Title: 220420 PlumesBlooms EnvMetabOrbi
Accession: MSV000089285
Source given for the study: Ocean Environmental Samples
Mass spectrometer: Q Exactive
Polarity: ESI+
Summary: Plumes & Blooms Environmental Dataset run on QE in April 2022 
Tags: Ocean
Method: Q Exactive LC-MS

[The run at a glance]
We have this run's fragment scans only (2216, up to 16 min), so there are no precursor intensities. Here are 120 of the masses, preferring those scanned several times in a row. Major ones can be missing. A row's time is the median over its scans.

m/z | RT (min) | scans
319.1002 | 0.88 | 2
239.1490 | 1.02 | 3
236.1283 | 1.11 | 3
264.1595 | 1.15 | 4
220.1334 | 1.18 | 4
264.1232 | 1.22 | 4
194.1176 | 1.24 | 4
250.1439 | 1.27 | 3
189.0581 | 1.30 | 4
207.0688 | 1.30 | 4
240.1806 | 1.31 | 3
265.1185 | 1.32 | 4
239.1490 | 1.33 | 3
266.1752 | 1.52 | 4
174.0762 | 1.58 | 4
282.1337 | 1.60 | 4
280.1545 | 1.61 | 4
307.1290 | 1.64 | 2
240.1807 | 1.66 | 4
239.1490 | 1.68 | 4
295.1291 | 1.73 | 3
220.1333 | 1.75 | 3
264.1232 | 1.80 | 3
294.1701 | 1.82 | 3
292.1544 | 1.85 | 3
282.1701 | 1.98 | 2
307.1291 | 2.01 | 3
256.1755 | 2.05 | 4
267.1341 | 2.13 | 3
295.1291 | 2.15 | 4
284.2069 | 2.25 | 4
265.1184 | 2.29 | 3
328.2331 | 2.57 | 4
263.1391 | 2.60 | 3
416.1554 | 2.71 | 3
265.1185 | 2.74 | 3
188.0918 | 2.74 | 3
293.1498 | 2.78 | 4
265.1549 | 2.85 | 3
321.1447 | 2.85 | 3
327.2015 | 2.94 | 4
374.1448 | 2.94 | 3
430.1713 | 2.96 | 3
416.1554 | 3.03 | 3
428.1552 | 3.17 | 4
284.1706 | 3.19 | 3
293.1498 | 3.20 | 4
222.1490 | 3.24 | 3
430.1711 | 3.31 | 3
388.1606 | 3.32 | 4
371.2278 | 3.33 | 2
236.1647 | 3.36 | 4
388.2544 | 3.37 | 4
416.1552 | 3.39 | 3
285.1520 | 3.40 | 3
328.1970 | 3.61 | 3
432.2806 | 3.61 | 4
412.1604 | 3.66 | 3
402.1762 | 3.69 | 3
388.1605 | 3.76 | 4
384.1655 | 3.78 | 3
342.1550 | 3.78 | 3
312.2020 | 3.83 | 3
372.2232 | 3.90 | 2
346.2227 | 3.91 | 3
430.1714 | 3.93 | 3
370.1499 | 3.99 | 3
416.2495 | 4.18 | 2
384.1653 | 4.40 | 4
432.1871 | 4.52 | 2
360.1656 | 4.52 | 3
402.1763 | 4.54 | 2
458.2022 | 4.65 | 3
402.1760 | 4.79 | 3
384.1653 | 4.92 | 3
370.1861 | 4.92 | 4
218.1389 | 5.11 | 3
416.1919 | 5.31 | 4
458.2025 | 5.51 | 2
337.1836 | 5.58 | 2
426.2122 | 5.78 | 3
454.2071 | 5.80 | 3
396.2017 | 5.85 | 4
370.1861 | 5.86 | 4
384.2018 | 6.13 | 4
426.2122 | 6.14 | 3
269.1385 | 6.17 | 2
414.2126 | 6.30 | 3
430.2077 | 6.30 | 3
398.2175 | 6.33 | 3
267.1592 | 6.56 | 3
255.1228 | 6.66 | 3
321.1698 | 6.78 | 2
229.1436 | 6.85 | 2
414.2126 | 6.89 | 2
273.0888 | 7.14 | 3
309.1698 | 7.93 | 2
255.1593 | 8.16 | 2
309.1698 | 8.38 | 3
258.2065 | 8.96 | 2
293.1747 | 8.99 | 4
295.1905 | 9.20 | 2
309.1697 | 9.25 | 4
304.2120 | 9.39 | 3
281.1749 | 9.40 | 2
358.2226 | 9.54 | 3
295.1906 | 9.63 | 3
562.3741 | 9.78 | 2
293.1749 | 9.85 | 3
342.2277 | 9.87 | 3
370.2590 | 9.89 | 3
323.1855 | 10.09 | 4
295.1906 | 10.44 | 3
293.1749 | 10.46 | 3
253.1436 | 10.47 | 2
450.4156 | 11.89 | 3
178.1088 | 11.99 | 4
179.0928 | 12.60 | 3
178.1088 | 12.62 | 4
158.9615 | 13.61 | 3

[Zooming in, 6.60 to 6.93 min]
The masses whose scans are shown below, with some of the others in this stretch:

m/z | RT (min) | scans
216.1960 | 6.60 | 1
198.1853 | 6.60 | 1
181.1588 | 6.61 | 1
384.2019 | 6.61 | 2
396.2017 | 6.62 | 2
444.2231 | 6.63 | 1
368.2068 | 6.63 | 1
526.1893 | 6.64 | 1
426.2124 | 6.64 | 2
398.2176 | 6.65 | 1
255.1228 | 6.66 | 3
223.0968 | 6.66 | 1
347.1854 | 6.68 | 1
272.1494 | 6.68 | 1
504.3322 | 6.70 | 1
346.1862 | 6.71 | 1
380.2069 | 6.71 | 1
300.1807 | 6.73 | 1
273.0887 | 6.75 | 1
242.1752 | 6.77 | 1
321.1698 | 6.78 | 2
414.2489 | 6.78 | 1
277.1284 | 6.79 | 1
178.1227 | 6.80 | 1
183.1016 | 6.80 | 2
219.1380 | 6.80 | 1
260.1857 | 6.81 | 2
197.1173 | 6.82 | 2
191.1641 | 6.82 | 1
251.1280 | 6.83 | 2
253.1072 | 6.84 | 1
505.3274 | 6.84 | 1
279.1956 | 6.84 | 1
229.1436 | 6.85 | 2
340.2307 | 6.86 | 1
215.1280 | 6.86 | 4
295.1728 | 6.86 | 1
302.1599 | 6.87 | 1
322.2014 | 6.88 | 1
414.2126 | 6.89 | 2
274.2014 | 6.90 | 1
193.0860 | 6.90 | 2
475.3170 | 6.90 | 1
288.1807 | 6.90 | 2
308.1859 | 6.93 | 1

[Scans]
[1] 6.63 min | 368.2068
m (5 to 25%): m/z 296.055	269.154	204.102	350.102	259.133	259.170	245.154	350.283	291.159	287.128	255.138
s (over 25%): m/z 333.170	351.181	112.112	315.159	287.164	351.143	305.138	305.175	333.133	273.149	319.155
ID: Composition C19H30NO6+; not identified further.
Peaks: 204.102 C12H14NO2+; 245.154 C16H21O2+; 255.138 C17H19O2+; 259.133 C16H19O3+; 259.170 C17H23O2+; 269.154 C18H21O2+; 273.149 C17H21O3+; 287.128 C17H19O4+; 287.164 C18H23O3+; 291.159 C17H23O4+ (C2H7NO2 lost); 305.138 C17H21O5+; 305.175 C18H25O4+ (CH5NO2 lost); 315.159 C19H23O4+ (2 H2O + NH3 lost); 319.155 C18H23O5+; 333.170 C19H25O5+ (H2O + NH3 lost); 351.181 C19H27O6+ (NH3 lost)

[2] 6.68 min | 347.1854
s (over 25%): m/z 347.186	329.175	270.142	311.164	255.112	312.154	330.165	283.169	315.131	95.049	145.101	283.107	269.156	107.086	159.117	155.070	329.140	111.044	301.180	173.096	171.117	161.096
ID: Composition C20H27O5+; not identified further.
Peaks: 95.049 C6H7O+; 107.086 C8H11+; 111.044 C6H7O2+; 145.101 C11H13+; 155.070 C8H11O3+; 159.117 C12H15+; 161.096 C11H13O+; 171.117 C13H15+; 173.096 C12H13O+; 283.169 C19H23O2+ (CH2O2 + H2O lost); 301.180 C19H25O3+ (CH2O2 lost); 311.164 C20H23O3+ (2 H2O lost); 329.175 C20H25O4+ (H2O lost); 347.186 precursor

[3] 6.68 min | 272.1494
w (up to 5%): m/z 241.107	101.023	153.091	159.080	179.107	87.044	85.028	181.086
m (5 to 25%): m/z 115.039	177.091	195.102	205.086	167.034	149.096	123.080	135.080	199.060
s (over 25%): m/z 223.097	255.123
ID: Likely formula C13H18O5 ([M+NH4]+, ion C13H22NO5+).
Peaks: 101.023 C4H5O3+; 115.039 C5H7O3+; 123.080 C8H11O+; 135.080 C9H11O+; 149.096 C10H13O+; 177.091 C11H13O2+; 195.102 C11H15O3+ (C2H7NO2 lost); 199.060 C9H11O5+ (C4H11N lost); 205.086 C12H13O3+; 223.097 C12H15O4+; 241.107 C12H17O5+ (CH5N lost); 255.123 C13H19O5+ (NH3 lost)

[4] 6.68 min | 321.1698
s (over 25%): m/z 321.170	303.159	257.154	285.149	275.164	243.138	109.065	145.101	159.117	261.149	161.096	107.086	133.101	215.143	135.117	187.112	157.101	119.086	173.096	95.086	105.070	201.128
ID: Composition C18H25O5+; not identified further.
Peaks: 95.086 C7H11+; 105.070 C8H9+; 107.086 C8H11+; 109.065 C7H9O+; 119.086 C9H11+; 133.101 C10H13+; 135.117 C10H15+; 145.101 C11H13+; 157.101 C12H13+; 159.117 C12H15+; 161.096 C11H13O+; 173.096 C12H13O+; 187.112 C13H15O+; 201.128 C14H17O+; 215.143 C15H19O+; 243.138 C16H19O2+ (C2H6O3 lost); 257.154 C17H21O2+ (CH2O2 + H2O lost); 261.149 C16H21O3+ (C2H4O2 lost); 275.164 C17H23O3+ (CH2O2 lost); 285.149 C18H21O3+ (2 H2O lost); 303.159 C18H23O4+ (H2O lost); 321.170 precursor

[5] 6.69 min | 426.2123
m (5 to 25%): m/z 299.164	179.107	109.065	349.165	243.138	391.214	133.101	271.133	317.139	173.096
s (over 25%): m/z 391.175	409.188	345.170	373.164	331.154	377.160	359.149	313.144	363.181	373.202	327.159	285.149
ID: Likely formula C21H28O8 ([M+NH4]+, ion C21H32NO8+).
Peaks: 109.065 C7H9O+; 133.101 C10H13+; 173.096 C12H13O+; 179.107 C11H15O2+; 243.138 C16H19O2+; 285.149 C18H21O3+; 299.164 C19H23O3+; 313.144 C19H21O4+; 317.139 C18H21O5+; 327.159 C20H23O4+; 331.154 C19H23O5+; 345.170 C20H25O5+; 349.165 C19H25O6+ (C2H7NO2 lost); 359.149 C20H23O6+; 363.181 C20H27O6+ (CH5NO2 lost); 373.164 C21H25O6+ (2 H2O + NH3 lost); 377.160 C20H25O7+; 391.175 C21H27O7+ (H2O + NH3 lost)

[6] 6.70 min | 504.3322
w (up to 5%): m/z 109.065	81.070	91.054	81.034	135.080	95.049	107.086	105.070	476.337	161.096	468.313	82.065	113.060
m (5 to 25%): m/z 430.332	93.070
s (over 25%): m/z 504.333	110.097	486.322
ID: Composition C29H46NO6+; not identified further.
Peaks: 81.070 C6H9+; 93.070 C7H9+; 109.065 C7H9O+; 110.097 C7H12N+; 430.332 C27H44NO3+ (C2H2O3 lost); 486.322 C29H44NO5+ (H2O lost); 504.333 precursor

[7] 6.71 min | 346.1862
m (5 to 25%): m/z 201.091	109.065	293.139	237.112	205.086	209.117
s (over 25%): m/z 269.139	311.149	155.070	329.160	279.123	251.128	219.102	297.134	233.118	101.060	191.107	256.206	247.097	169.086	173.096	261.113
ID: Likely formula C16H24O7 ([M+NH4]+, ion C16H28NO7+).
Peaks: 101.060 C5H9O2+; 109.065 C7H9O+; 155.070 C8H11O3+; 169.086 C9H13O3+; 173.096 C12H13O+; 201.091 C13H13O2+; 209.117 C12H17O3+; 219.102 C13H15O3+; 233.118 C14H17O3+; 237.112 C13H17O4+; 247.097 C14H15O4+; 251.128 C14H19O4+; 261.113 C15H17O4+; 269.139 C14H21O5+ (C2H7NO2 lost); 279.123 C15H19O5+; 293.139 C16H21O5+ (2 H2O + NH3 lost); 297.134 C15H21O6+; 311.149 C16H23O6+ (H2O + NH3 lost); 329.160 C16H25O7+ (NH3 lost)

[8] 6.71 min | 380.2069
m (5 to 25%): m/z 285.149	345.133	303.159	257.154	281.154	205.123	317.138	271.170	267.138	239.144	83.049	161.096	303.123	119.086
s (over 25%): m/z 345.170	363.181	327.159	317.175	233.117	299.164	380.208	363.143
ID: Likely formula C20H26O6 ([M+NH4]+, ion C20H30NO6+).
Peaks: 83.049 C5H7O+; 119.086 C9H11+; 161.096 C11H13O+; 205.123 C13H17O2+; 233.117 C14H17O3+; 239.144 C17H19O+; 257.154 C17H21O2+; 267.138 C18H19O2+; 271.170 C18H23O2+; 281.154 C19H21O2+; 285.149 C18H21O3+; 299.164 C19H23O3+; 303.123 C17H19O5+; 303.159 C18H23O4+ (C2H7NO2 lost); 317.138 C18H21O5+; 317.175 C19H25O4+ (CH5NO2 lost); 327.159 C20H23O4+ (2 H2O + NH3 lost); 345.170 C20H25O5+ (H2O + NH3 lost); 363.181 C20H27O6+ (NH3 lost); 380.208 precursor

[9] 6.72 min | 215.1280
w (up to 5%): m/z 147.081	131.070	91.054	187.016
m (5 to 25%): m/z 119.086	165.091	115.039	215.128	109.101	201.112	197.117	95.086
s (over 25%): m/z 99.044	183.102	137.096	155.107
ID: Composition C11H19O4+; not identified further. Likely class: Keto acids and derivatives.
Peaks: 95.086 C7H11+; 99.044 C5H7O2+; 109.101 C8H13+; 115.039 C5H7O3+; 119.086 C9H11+; 137.096 C9H13O+ (C2H6O3 lost); 147.081 C10H11O+; 155.107 C9H15O2+ (C2H4O2 lost); 165.091 C10H13O2+; 183.102 C10H15O3+ (CH4O lost); 197.117 C11H17O3+ (H2O lost); 201.112 C10H17O4+ (CH2 lost); 215.128 precursor

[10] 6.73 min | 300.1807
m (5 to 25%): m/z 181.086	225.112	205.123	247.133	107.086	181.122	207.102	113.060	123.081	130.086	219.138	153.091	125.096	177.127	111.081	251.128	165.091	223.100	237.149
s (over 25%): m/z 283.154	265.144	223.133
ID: Composition C15H26NO5+; not identified further.
Peaks: 107.086 C8H11+; 111.081 C7H11O+; 113.060 C6H9O2+; 123.081 C8H11O+; 125.096 C8H13O+; 153.091 C9H13O2+; 165.091 C10H13O2+; 177.127 C12H17O+; 181.086 C10H13O3+; 181.122 C11H17O2+; 205.123 C13H17O2+; 207.102 C12H15O3+; 219.138 C14H19O2+; 223.133 C13H19O3+ (C2H7NO2 lost); 225.112 C12H17O4+ (C3H9NO lost); 237.149 C14H21O3+ (CH5NO2 lost); 247.133 C15H19O3+ (2 H2O + NH3 lost); 251.128 C14H19O4+; 265.144 C15H21O4+ (H2O + NH3 lost); 283.154 C15H23O5+ (NH3 lost)

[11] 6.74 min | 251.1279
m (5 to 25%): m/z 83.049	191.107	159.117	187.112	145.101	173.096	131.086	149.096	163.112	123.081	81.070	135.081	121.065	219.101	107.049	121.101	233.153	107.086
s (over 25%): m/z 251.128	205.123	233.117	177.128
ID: Composition C14H19O4+; not identified further.
Peaks: 81.070 C6H9+; 83.049 C5H7O+; 107.049 C7H7O+; 107.086 C8H11+; 121.065 C8H9O+; 121.101 C9H13+; 123.081 C8H11O+; 131.086 C10H11+; 135.081 C9H11O+; 145.101 C11H13+; 149.096 C10H13O+; 159.117 C12H15+ (C2H4O4 lost); 163.112 C11H15O+ (C3H4O3 lost); 173.096 C12H13O+ (C2H6O3 lost); 177.128 C12H17O+ (C2H2O3 lost); 187.112 C13H15O+ (CH2O2 + H2O lost); 191.107 C12H15O2+ (C2H4O2 lost); 205.123 C13H17O2+ (CH2O2 lost); 219.101 C13H15O3+ (CH4O lost); 233.117 C14H17O3+ (H2O lost); 251.128 precursor

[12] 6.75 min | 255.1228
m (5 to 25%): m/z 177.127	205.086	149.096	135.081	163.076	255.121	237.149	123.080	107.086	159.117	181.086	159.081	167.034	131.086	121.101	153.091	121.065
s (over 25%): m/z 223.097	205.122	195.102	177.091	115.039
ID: Comes out with scan 3, and together they fit one molecule, C13H18O5, as [M+NH4]+ there and [M+H]+ here. That would make the ion C13H19O5+.
Peaks: 107.086 C8H11+; 115.039 C5H7O3+; 121.065 C8H9O+; 121.101 C9H13+; 123.080 C8H11O+; 131.086 C10H11+; 135.081 C9H11O+; 149.096 C10H13O+; 153.091 C9H13O2+; 159.081 C11H11O+; 159.117 C12H15+ (CH4O5 lost); 163.076 C10H11O2+ (C3H8O3 lost); 167.034 C8H7O4+ (C5H12O lost); 177.091 C11H13O2+ (C2H6O3 lost); 177.127 C12H17O+ (CH2O4 lost); 181.086 C10H13O3+ (C3H6O2 lost); 195.102 C11H15O3+ (C2H4O2 lost); 205.086 C12H13O3+; 223.097 C12H15O4+ (CH4O lost); 255.121 precursor

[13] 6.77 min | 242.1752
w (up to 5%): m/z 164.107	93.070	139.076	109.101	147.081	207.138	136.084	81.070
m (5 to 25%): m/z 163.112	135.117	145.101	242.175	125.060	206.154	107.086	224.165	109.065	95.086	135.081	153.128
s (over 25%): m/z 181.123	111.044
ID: Composition C13H24NO3+; not identified further.
Peaks: 95.086 C7H11+; 107.086 C8H11+; 109.065 C7H9O+; 111.044 C6H7O2+; 125.060 C7H9O2+; 135.117 C10H15+; 145.101 C11H13+; 153.128 C10H17O+ (C3H7NO2 lost); 163.112 C11H15O+; 164.107 C10H14NO+; 181.123 C11H17O2+ (C2H7NO lost); 206.154 C13H20NO+ (2 H2O lost); 224.165 C13H22NO2+ (H2O lost); 242.175 precursor

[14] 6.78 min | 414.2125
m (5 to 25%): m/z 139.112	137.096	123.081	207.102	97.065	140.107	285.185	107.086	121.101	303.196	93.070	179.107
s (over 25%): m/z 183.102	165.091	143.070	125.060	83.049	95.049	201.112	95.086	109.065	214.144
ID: Composition C20H32NO8+; not identified further.
Peaks: 83.049 C5H7O+; 93.070 C7H9+; 95.049 C6H7O+; 95.086 C7H11+; 97.065 C6H9O+; 107.086 C8H11+; 109.065 C7H9O+; 121.101 C9H13+; 123.081 C8H11O+; 125.060 C7H9O2+; 137.096 C9H13O+; 139.112 C9H15O+; 143.070 C7H11O3+; 165.091 C10H13O2+; 179.107 C11H15O2+; 183.102 C10H15O3+; 201.112 C10H17O4+; 207.102 C12H15O3+; 214.144 C11H20NO3+; 285.185 C19H25O2+; 303.196 C19H27O3+

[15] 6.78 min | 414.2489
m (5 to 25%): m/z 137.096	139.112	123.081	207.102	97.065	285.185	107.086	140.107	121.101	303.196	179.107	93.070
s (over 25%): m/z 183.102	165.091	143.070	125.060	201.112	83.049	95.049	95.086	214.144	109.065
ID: Likely formula C21H35NO7 ([M+H]+, ion C21H36NO7+).
Peaks: 83.049 C5H7O+; 93.070 C7H9+; 95.049 C6H7O+; 95.086 C7H11+; 97.065 C6H9O+; 107.086 C8H11+; 109.065 C7H9O+; 121.101 C9H13+; 123.081 C8H11O+; 125.060 C7H9O2+; 137.096 C9H13O+; 139.112 C9H15O+; 140.107 C8H14NO+; 143.070 C7H11O3+; 165.091 C10H13O2+; 179.107 C11H15O2+; 183.102 C10H15O3+; 201.112 C10H17O4+; 207.102 C12H15O3+; 214.144 C11H20NO3+; 285.185 C19H25O2+; 303.196 C19H27O3+

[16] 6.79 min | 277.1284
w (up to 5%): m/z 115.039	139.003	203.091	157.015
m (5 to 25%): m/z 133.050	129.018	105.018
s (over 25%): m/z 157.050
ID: [M+H]+, C12H20O7, OC(CC(=O)OCC)(CC(=O)OCC)C(=O)OCC, Triethyl citrate [level 2]. Class: Organic acids and derivatives / Carboxylic acids and derivatives.
Peaks: 105.018 C3H5O4+; 115.039 C5H7O3+; 129.018 C5H5O4+; 133.050 C5H9O4+; 157.050 C7H9O4+; 203.091 C9H15O5+ (C3H6O2 lost)

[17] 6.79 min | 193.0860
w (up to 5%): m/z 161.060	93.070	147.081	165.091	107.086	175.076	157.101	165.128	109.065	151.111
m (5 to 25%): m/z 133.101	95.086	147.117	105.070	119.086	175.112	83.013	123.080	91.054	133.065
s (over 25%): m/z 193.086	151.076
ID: Composition C11H13O3+; not identified further.
Peaks: 83.013 C4H3O2+; 91.054 C7H7+; 93.070 C7H9+; 95.086 C7H11+ (C4H2O3 lost); 105.070 C8H9+ (C3H4O3 lost); 107.086 C8H11+ (C3H2O3 lost); 109.065 C7H9O+ (C4H4O2 lost); 119.086 C9H11+ (C2H2O3 lost); 123.080 C8H11O+ (C3H2O2 lost); 133.065 C9H9O+ (C2H4O2 lost); 147.081 C10H11O+ (CH2O2 lost); 151.076 C9H11O2+ (C2H2O lost); 161.060 C10H9O2+ (CH4O lost); 165.091 C10H13O2+ (CO lost); 175.076 C11H11O2+ (H2O lost); 193.086 precursor

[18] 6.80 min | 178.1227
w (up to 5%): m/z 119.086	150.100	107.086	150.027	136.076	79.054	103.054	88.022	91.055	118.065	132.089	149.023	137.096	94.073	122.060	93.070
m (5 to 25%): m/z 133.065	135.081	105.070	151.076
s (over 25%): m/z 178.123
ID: Composition C11H16NO+; not identified further.
Peaks: 79.054 C6H7+ (C5H9NO lost); 105.070 C8H9+ (C3H7NO lost); 107.086 C8H11+ (C3H5NO lost); 119.086 C9H11+ (C2H5NO lost); 133.065 C9H9O+ (C2H7N lost); 135.081 C9H11O+ (C2H5N lost); 136.076 C8H10NO+ (C3H6 lost); 178.123 precursor

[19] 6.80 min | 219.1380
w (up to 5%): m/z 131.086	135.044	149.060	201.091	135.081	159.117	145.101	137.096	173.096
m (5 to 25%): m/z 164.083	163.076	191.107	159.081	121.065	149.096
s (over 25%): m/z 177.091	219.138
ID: Composition C14H19O2+; not identified further.
Structure candidates for C14H18O2 [M+H]+, most likely first: 2,2,7,7-tetramethyl-3,6-dihydrofuro[3,2-g][1]benzofuran, CC1(C)Cc2ccc3c(c2O1)OC(C)(C)C3, p=9%; 3,8-dimethyl-2,3,4,7,8,9-hexahydropyrano[2,3-g]chromene, CC1COc2cc3c(cc2C1)OCC(C)C3, p=5%; 2,2-dimethyl-7-(2-methylprop-2-enoxy)-3H-1-benzofuran, C=C(C)COc1cccc2c1OC(C)(C)C2, p=4%; other, p=82%
Peaks: 121.065 C8H9O+ (C6H10O lost); 131.086 C10H11+ (C4H8O2 lost); 135.044 C8H7O2+ (C6H12 lost); 149.060 C9H9O2+ (C5H10 lost); 149.096 C10H13O+ (C4H6O lost); 159.081 C11H11O+ (C3H8O lost); 163.076 C10H11O2+ (C4H8 lost); 164.083 C10H12O2+•; 177.091 C11H13O2+ (C3H6 lost); 191.107 C12H15O2+ (C2H4 lost); 219.138 precursor

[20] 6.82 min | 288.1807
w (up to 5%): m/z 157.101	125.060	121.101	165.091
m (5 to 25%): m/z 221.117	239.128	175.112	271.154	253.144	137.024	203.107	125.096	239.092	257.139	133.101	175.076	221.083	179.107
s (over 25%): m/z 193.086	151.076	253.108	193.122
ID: Likely formula C14H22O5 ([M+NH4]+, ion C14H26NO5+).
Peaks: 125.096 C8H13O+; 133.101 C10H13+; 137.024 C7H5O3+; 151.076 C9H11O2+; 157.101 C12H13+; 175.076 C11H11O2+; 175.112 C12H15O+; 179.107 C11H15O2+; 193.086 C11H13O3+; 193.122 C12H17O2+; 203.107 C13H15O2+; 221.117 C13H17O3+; 239.128 C13H19O4+; 253.144 C14H21O4+ (H2O + NH3 lost); 257.139 C13H21O5+ (CH5N lost); 271.154 C14H23O5+ (NH3 lost)

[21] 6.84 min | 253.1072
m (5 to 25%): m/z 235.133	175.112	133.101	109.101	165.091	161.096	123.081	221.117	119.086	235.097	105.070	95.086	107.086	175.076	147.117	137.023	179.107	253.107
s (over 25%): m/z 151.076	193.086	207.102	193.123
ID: Composition C13H17O5+; not identified further.
Peaks: 95.086 C7H11+; 105.070 C8H9+; 107.086 C8H11+; 109.101 C8H13+; 119.086 C9H11+; 123.081 C8H11O+; 133.101 C10H13+; 137.023 C7H5O3+; 147.117 C11H15+; 151.076 C9H11O2+; 161.096 C11H13O+ (C2H4O4 lost); 165.091 C10H13O2+ (C3H4O3 lost); 175.076 C11H11O2+ (C2H6O3 lost); 175.112 C12H15O+ (CH2O4 lost); 179.107 C11H15O2+ (C2H2O3 lost); 193.086 C11H13O3+ (C2H4O2 lost); 207.102 C12H15O3+ (CH2O2 lost); 235.097 C13H15O4+ (H2O lost); 253.107 precursor

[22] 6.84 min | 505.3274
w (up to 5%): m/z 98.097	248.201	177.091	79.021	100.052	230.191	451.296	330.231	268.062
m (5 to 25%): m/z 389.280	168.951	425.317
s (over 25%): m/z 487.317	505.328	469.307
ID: Composition C28H45N2O6+; not identified further.
Peaks: 389.280 C23H37N2O3+; 425.317 C27H41N2O2+ (CH4O4 lost); 469.307 C28H41N2O4+ (2 H2O lost); 487.317 C28H43N2O5+ (H2O lost); 505.328 precursor

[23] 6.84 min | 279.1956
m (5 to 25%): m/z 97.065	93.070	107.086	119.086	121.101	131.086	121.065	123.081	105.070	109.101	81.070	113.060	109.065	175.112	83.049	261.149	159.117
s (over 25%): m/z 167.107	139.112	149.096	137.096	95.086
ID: Composition C17H27O3+; not identified further.
Peaks: 81.070 C6H9+; 83.049 C5H7O+; 93.070 C7H9+; 95.086 C7H11+; 97.065 C6H9O+; 105.070 C8H9+; 107.086 C8H11+; 109.065 C7H9O+; 109.101 C8H13+; 113.060 C6H9O2+; 119.086 C9H11+; 121.065 C8H9O+; 121.101 C9H13+; 123.081 C8H11O+; 131.086 C10H11+; 137.096 C9H13O+; 139.112 C9H15O+; 149.096 C10H13O+; 159.117 C12H15+; 167.107 C10H15O2+; 175.112 C12H15O+

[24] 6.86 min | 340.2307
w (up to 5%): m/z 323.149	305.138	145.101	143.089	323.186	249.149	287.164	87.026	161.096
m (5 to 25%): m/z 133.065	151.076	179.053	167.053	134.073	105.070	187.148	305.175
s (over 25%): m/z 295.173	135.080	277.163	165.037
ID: Composition C19H34NO2S+; not identified further.
Peaks: 105.070 C8H9+; 133.065 C9H9O+; 135.080 C9H11O+; 151.076 C9H11O2+; 165.037 C9H9OS+; 167.053 C9H11OS+; 179.053 C10H11OS+; 187.148 C14H19+; 277.163 C17H25OS+; 295.173 C17H27O2S+ (C2H7N lost)

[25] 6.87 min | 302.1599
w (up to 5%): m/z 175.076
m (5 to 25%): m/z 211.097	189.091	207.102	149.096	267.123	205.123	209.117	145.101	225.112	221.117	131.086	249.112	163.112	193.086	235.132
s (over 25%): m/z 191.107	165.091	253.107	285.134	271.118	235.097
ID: Likely formula C14H20O6 ([M+NH4]+, ion C14H24NO6+).
Peaks: 131.086 C10H11+; 145.101 C11H13+; 149.096 C10H13O+; 163.112 C11H15O+; 165.091 C10H13O2+; 175.076 C11H11O2+; 189.091 C12H13O2+; 191.107 C12H15O2+; 193.086 C11H13O3+; 205.123 C13H17O2+; 207.102 C12H15O3+; 209.117 C12H17O3+ (C2H7NO3 lost); 211.097 C11H15O4+ (C3H9NO2 lost); 221.117 C13H17O3+; 225.112 C12H17O4+ (C2H7NO2 lost); 235.097 C13H15O4+; 249.112 C14H17O4+ (2 H2O + NH3 lost); 253.107 C13H17O5+; 267.123 C14H19O5+ (H2O + NH3 lost); 271.118 C13H19O6+ (CH5N lost); 285.134 C14H21O6+ (NH3 lost)

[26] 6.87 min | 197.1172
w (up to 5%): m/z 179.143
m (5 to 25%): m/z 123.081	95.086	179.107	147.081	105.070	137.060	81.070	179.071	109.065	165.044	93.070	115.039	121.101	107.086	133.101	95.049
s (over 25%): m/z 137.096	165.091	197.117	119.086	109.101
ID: Composition C11H17O3+; not identified further.
Peaks: 81.070 C6H9+; 93.070 C7H9+; 95.049 C6H7O+; 95.086 C7H11+; 105.070 C8H9+ (C3H8O3 lost); 107.086 C8H11+ (C3H6O3 lost); 109.065 C7H9O+ (C4H8O2 lost); 109.101 C8H13+ (C3H4O3 lost); 115.039 C5H7O3+ (C6H10 lost); 119.086 C9H11+ (C2H6O3 lost); 121.101 C9H13+ (C2H4O3 lost); 123.081 C8H11O+ (C3H6O2 lost); 133.101 C10H13+ (CH2O2 + H2O lost); 137.060 C8H9O2+ (C3H8O lost); 137.096 C9H13O+ (C2H4O2 lost); 147.081 C10H11O+; 165.091 C10H13O2+ (CH4O lost); 179.107 C11H15O2+ (H2O lost); 197.117 precursor

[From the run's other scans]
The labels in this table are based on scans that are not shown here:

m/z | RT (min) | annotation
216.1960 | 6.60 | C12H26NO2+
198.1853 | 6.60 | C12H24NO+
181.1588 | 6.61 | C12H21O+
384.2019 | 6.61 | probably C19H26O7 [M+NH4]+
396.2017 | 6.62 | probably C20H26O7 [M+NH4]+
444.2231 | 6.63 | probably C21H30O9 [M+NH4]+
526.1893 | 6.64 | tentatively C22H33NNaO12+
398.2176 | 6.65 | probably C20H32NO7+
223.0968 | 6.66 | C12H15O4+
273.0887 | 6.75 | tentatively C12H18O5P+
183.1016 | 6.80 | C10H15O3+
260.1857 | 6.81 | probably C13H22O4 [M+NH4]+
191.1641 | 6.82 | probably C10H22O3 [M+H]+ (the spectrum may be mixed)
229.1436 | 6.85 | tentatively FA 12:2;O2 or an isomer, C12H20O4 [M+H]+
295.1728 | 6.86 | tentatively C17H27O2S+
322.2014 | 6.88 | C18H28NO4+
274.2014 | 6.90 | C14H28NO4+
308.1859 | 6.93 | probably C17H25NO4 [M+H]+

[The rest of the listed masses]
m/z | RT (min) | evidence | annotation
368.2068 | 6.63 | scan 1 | C19H30NO6+
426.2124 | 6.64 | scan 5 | probably C21H28O8 [M+NH4]+
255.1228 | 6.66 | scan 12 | probably C13H18O5 [M+H]+
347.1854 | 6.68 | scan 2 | C20H27O5+
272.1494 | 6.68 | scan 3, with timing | probably [M+NH4]+ of the molecule that gives 255.1228 (C13H18O5)
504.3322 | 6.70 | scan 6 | C29H46NO6+
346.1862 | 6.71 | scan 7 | probably C16H24O7 [M+NH4]+
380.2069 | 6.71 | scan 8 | probably C20H26O6 [M+NH4]+
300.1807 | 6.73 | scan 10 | C15H26NO5+
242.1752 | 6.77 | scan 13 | C13H24NO3+
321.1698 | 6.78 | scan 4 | C18H25O5+
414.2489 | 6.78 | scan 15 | probably C21H35NO7 [M+H]+
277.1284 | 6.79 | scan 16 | putatively Triethyl citrate, C12H20O7 [M+H]+, usually a lab contaminant
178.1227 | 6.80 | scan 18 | C11H16NO+
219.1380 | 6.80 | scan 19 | C14H19O2+
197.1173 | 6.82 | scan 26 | C11H17O3+
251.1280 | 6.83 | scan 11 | C14H19O4+
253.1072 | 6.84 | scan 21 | C13H17O5+
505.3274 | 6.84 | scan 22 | C28H45N2O6+
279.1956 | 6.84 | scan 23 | C17H27O3+
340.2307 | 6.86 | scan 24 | C19H34NO2S+
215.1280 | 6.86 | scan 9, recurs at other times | C11H19O4+ (perhaps background, or a peak's tail)
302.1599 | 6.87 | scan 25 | probably C14H20O6 [M+NH4]+
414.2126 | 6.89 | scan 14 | C20H32NO8+
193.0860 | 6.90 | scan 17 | C11H13O3+
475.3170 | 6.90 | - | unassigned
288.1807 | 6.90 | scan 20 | probably C14H22O5 [M+NH4]+

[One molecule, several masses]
- At 6.66 min, 2 masses probably come from one molecule, C13H18O5: 255.1228 [M+H]+ and 272.1494 [M+NH4]+.